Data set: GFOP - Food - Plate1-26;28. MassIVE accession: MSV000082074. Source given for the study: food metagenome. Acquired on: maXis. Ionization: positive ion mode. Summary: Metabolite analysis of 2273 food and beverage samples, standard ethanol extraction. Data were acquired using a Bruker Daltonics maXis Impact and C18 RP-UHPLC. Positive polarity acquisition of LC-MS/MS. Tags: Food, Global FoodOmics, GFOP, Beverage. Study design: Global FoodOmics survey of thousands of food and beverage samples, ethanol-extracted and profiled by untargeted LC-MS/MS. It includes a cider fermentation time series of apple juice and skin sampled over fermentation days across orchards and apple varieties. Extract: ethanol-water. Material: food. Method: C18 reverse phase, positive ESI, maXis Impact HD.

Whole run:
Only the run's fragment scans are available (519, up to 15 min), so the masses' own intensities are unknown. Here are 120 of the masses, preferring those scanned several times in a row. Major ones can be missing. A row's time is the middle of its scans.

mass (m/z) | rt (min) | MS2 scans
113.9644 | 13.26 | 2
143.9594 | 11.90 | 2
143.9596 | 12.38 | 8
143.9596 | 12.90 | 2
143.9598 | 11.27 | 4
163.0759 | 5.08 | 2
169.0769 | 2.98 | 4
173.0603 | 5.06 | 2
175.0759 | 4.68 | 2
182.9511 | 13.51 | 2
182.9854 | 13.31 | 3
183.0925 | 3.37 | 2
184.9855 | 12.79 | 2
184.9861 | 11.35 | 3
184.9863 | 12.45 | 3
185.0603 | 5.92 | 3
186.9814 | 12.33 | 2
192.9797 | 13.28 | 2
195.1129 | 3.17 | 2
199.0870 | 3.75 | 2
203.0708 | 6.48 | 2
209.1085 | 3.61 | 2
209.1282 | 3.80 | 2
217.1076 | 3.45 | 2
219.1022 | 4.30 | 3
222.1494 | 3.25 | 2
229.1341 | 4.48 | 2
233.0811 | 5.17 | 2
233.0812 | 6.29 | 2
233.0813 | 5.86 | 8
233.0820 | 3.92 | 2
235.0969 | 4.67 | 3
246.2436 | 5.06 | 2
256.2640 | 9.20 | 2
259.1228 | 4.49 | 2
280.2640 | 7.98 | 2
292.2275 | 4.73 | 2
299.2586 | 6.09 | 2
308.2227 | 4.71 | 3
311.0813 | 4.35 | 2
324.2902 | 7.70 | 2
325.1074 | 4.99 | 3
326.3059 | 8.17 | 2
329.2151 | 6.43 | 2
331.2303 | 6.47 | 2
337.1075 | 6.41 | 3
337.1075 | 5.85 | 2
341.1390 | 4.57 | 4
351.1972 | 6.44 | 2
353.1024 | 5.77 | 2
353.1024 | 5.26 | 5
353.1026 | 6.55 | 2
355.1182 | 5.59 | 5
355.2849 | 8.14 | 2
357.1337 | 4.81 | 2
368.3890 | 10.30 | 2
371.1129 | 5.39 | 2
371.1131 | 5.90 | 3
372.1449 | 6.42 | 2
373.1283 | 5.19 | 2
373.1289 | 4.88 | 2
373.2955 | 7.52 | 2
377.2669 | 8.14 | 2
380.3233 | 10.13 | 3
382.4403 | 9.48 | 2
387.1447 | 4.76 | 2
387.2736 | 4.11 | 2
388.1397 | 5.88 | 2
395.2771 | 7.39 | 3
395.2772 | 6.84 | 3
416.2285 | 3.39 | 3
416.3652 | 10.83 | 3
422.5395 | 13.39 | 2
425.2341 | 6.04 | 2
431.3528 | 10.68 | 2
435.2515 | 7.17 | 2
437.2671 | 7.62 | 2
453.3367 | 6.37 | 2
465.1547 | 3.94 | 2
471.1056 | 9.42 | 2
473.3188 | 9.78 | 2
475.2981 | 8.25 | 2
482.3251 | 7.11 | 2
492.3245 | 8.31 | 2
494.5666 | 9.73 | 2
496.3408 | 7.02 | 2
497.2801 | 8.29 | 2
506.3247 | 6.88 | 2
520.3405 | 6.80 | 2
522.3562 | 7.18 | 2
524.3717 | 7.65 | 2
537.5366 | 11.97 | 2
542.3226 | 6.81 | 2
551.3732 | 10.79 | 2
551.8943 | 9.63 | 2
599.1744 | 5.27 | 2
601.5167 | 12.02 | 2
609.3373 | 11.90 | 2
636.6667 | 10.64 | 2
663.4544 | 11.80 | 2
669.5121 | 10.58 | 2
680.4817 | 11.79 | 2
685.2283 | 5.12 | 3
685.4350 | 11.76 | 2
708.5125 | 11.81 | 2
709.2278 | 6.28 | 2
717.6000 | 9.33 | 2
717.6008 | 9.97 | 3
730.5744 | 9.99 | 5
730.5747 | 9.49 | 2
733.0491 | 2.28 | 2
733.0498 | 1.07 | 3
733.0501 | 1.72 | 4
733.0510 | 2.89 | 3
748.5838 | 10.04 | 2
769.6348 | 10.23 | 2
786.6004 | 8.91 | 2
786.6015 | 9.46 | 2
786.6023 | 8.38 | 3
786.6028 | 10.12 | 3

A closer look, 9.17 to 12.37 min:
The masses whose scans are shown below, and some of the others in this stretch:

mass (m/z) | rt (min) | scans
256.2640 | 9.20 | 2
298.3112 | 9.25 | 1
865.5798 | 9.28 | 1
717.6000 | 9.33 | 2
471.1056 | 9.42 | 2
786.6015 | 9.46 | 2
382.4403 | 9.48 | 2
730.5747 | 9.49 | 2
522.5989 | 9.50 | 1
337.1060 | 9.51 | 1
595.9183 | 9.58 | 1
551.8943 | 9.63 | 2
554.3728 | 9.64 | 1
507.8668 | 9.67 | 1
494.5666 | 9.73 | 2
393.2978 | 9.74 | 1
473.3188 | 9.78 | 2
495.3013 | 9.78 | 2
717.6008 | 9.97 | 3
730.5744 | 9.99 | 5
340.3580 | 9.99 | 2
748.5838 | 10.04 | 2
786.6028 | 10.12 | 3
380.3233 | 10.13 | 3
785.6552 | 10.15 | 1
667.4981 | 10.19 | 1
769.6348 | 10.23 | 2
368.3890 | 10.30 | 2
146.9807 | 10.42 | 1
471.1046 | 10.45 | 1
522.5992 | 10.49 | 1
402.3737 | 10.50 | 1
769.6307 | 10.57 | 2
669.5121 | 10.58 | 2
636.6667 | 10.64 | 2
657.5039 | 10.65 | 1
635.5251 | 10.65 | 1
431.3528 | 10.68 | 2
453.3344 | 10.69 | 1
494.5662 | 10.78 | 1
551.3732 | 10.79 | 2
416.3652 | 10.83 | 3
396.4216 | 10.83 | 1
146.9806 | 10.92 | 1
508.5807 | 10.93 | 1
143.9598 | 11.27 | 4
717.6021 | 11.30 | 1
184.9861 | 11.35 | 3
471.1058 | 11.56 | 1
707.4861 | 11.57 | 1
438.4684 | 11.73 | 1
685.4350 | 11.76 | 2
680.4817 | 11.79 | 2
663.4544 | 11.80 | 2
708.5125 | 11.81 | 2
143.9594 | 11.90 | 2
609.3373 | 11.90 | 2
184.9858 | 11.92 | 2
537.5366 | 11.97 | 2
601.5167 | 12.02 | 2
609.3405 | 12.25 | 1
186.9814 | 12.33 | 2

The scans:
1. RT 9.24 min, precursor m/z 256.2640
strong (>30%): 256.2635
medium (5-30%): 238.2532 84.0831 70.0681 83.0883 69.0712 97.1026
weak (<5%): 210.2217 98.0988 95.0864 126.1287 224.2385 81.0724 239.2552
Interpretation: Precursor loses CH4O to 224.2385. Low-mass fragments fit 126.1287 C8H16N+, 97.1026 C7H13+.

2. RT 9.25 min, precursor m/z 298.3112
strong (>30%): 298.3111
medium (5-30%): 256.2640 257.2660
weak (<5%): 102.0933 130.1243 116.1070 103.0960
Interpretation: Ion formula C19H40NO+; adduct and structure open. This scan alone may not settle the call.

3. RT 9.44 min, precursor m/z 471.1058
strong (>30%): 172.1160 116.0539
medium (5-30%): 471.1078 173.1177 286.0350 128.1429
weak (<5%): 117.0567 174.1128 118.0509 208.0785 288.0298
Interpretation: Likely aluminium adduct ion: AlC17H25O12Na+. (p = 0.61)

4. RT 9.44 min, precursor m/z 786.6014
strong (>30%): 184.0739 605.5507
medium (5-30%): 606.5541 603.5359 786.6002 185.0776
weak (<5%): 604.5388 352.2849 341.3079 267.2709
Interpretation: Peaks explained: 603.5359 C39H71O4+, 184.0739 C5H15NO4P+. [M+H]+ of PC 36:2, C44H84NO8P (rule-based lipid annotation). Only the total of carbons and double bonds is known.

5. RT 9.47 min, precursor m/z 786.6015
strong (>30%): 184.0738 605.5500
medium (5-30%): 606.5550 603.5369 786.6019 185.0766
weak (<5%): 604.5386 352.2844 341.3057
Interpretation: Assigned ions: 603.5369 C39H71O4+, 184.0738 C5H15NO4P+. [M+H]+ of PC 36:2, C44H84NO8P (rule-based lipid annotation). Only the total of carbons and double bonds is known.

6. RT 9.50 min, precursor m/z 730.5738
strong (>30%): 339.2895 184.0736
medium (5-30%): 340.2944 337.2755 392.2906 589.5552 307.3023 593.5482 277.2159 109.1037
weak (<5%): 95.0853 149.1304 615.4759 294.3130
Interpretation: Peaks explained: 337.2755 C21H37O3+, 307.3023 C21H39O+, 184.0736 C5H15NO4P+, 95.0853 C7H11+. The ion is best explained as C41H81NO7P+.

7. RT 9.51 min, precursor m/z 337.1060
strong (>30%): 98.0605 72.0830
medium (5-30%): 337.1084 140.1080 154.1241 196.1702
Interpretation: Tentative composition C18H18NaO5+. This ion alone may not settle the call.

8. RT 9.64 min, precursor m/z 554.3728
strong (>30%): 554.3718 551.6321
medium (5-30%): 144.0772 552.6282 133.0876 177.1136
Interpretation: Low-mass fragments fit 144.0772 C5H10N3O2+, 133.0876 C6H13O3+. Possible markers: 133.0876 (polyethylene glycol unit).

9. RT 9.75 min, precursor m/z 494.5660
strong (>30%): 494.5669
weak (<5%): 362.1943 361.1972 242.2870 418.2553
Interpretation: Tentative composition C34H72N+.

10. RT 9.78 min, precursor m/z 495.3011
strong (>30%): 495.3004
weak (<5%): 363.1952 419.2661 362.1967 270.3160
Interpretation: Ion formula C29H45NaO3P+; adduct and structure open. This ion alone may not settle the call.

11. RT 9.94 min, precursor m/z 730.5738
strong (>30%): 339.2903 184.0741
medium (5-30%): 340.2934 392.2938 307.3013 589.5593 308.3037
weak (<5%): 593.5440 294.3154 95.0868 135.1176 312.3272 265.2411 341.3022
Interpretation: Fragment formulas: 589.5593 C39H73O3+, 392.2938 C20H43NO4P+, 339.2903 C21H39O3+, 307.3013 C21H39O+, 184.0741 C5H15NO4P+. Ion formula C41H81NO7P+; adduct and structure open. (p = 0.99) Likely class: Glycerophospholipids.

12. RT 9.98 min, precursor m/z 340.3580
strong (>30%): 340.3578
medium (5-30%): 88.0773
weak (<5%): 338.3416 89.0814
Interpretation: Tentative composition C22H46NO+.

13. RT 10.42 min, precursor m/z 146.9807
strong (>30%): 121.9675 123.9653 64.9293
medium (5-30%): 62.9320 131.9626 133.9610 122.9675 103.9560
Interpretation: Reads as inorganic or metal-containing ion. (p = 0.80)

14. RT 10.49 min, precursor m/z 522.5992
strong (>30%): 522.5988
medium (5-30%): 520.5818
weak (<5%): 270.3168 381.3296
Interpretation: Ion formula C36H76N+; adduct and structure open.

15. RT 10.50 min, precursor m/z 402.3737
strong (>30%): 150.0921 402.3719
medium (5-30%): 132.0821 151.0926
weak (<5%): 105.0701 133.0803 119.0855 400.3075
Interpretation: Formula candidates: C27H48NO+, score 0.85. If right, neutral C27H47NO, [M+H]+. If C27H48NO+: assigned product ions: 150.0921 C9H12NO+, 132.0821 C9H10N+, 105.0701 C8H9+.

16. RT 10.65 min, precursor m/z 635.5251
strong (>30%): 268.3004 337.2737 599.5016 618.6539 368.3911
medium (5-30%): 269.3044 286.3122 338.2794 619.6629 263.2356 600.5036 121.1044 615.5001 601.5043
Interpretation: Unassigned.

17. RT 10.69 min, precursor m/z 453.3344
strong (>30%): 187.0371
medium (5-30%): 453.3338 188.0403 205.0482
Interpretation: Tentative composition C28H46NaO3+. (p = 0.58).
Candidates for C28H46O3 [M+Na]+, with the chance of each:
Cc1c(O)cc2c(c1C=O)OC(C)(CCCC(C)CCCC(C)CCCC(C)C)CC2, p=0.11
Cc1cc(O)c(C=O)c2c1OC(C)(CCCC(C)CCCC(C)CCCC(C)C)CC2, p=0.10
CC(=O)c1c(O)ccc2c1OC(C)(CCCC(C)CCCC(C)CCCC(C)C)CC2, p=0.06
CC(=O)c1cc2c(cc1O)OC(C)(CCCC(C)CCCC(C)CCCC(C)C)CC2, p=0.04
none of these, p=0.69

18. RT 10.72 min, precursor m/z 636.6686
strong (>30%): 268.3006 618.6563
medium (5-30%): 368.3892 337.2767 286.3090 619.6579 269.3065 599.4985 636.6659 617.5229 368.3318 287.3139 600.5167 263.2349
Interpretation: Formula candidates: C42H86NO2+, score 0.41.

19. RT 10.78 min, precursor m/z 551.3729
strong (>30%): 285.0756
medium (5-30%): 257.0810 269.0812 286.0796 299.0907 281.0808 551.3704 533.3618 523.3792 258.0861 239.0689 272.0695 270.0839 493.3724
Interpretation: Formula candidates: C27H55N2O7S+, score 0.22.

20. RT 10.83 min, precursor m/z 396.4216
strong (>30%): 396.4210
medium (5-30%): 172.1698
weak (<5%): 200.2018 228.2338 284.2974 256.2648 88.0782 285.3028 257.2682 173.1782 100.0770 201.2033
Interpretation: Fragments: 284.2974 C18H38NO+, 256.2648 C16H34NO+, 228.2338 C14H30NO+, 200.2018 C12H26NO+, 100.0770 C5H10NO+. Ion formula C26H54NO+; adduct and structure open. (p = 0.98) Likely class: Fatty Acyls.

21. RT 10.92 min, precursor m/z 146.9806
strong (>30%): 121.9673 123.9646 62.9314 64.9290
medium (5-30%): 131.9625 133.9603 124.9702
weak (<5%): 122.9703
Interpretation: Reads as inorganic or metal-containing ion. (p = 0.80)

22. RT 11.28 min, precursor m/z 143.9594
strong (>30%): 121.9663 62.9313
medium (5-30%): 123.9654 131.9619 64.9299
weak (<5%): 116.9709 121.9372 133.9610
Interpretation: Reads as inorganic or metal-containing ion. (p = 0.80)

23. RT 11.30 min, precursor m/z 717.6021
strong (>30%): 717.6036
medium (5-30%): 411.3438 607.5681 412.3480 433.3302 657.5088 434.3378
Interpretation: Ion formula C43H82NaO6+; adduct and structure open.

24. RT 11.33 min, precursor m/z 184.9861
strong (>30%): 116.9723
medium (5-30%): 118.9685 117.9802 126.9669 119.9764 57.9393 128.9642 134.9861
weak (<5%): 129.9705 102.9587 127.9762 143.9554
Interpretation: Reads as inorganic or metal-containing ion. (p = 0.80)

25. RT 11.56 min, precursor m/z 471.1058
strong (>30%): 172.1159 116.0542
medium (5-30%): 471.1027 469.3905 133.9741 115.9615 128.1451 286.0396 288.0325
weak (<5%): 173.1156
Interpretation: Likely aluminium adduct ion: AlC17H25O12Na+. (p = 0.61)

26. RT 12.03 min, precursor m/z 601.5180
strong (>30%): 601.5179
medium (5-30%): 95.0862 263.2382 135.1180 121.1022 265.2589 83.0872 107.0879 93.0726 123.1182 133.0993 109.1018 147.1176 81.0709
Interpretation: Formula candidates: C37H70NaO4+, score 0.09. Low-mass fragments fit 135.1180 C10H15+, 123.1182 C9H15+, 121.1022 C9H13+, 109.1018 C8H13+, 95.0862 C7H11+.

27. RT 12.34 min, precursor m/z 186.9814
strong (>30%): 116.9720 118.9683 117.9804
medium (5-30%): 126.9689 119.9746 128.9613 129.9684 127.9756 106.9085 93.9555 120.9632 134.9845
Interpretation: Reads as inorganic or metal-containing ion. (p = 0.80)

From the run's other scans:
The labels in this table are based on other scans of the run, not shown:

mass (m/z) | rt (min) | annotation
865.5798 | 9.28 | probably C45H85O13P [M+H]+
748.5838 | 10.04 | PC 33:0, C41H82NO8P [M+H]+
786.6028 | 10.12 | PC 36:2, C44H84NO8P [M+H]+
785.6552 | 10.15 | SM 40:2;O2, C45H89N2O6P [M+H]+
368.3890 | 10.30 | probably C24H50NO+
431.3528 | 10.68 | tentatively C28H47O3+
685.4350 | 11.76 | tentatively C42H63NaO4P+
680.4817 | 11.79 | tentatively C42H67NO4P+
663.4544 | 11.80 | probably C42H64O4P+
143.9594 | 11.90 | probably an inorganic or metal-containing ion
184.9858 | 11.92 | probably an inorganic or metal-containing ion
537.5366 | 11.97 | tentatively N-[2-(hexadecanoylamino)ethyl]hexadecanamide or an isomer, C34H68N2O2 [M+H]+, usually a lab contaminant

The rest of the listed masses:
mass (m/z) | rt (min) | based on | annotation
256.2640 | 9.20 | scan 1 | no label
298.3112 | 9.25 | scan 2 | probably C19H40NO+
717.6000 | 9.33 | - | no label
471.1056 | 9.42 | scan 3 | probably an aluminium adduct ion
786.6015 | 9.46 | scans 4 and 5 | PC 36:2, C44H84NO8P [M+H]+
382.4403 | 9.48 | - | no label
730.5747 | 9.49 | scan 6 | C41H81NO7P+
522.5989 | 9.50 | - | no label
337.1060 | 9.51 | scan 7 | tentatively C18H18NaO5+
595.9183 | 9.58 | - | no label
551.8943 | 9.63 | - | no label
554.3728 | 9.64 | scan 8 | no label
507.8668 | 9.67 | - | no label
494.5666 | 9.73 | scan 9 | tentatively C34H72N+
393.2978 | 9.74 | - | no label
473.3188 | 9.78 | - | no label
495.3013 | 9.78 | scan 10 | probably C29H45NaO3P+
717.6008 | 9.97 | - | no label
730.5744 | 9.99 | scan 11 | C41H81NO7P+
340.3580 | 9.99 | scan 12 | tentatively C22H46NO+
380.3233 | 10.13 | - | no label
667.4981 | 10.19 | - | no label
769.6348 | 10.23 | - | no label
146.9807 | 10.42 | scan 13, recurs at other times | probably an inorganic or metal-containing ion (perhaps background, or a peak's tail)
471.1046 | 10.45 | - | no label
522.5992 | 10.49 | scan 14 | probably C36H76N+
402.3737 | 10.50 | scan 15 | no label
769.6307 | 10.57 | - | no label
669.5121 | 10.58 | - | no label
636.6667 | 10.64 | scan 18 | no label
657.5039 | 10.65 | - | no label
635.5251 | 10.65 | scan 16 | no label
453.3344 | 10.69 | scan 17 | tentatively C28H46NaO3+
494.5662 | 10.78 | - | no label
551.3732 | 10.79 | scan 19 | no label
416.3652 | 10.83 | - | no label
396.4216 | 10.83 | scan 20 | C26H54NO+
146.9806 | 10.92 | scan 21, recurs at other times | probably an inorganic or metal-containing ion (perhaps background, or a peak's tail)
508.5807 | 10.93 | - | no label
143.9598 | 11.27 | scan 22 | probably an inorganic or metal-containing ion
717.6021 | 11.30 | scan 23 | probably C43H82NaO6+
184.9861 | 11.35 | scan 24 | probably an inorganic or metal-containing ion
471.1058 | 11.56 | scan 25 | probably an aluminium adduct ion
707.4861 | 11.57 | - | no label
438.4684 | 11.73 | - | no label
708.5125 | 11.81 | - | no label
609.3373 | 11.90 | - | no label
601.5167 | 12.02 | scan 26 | no label
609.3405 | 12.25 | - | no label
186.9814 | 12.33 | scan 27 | probably an inorganic or metal-containing ion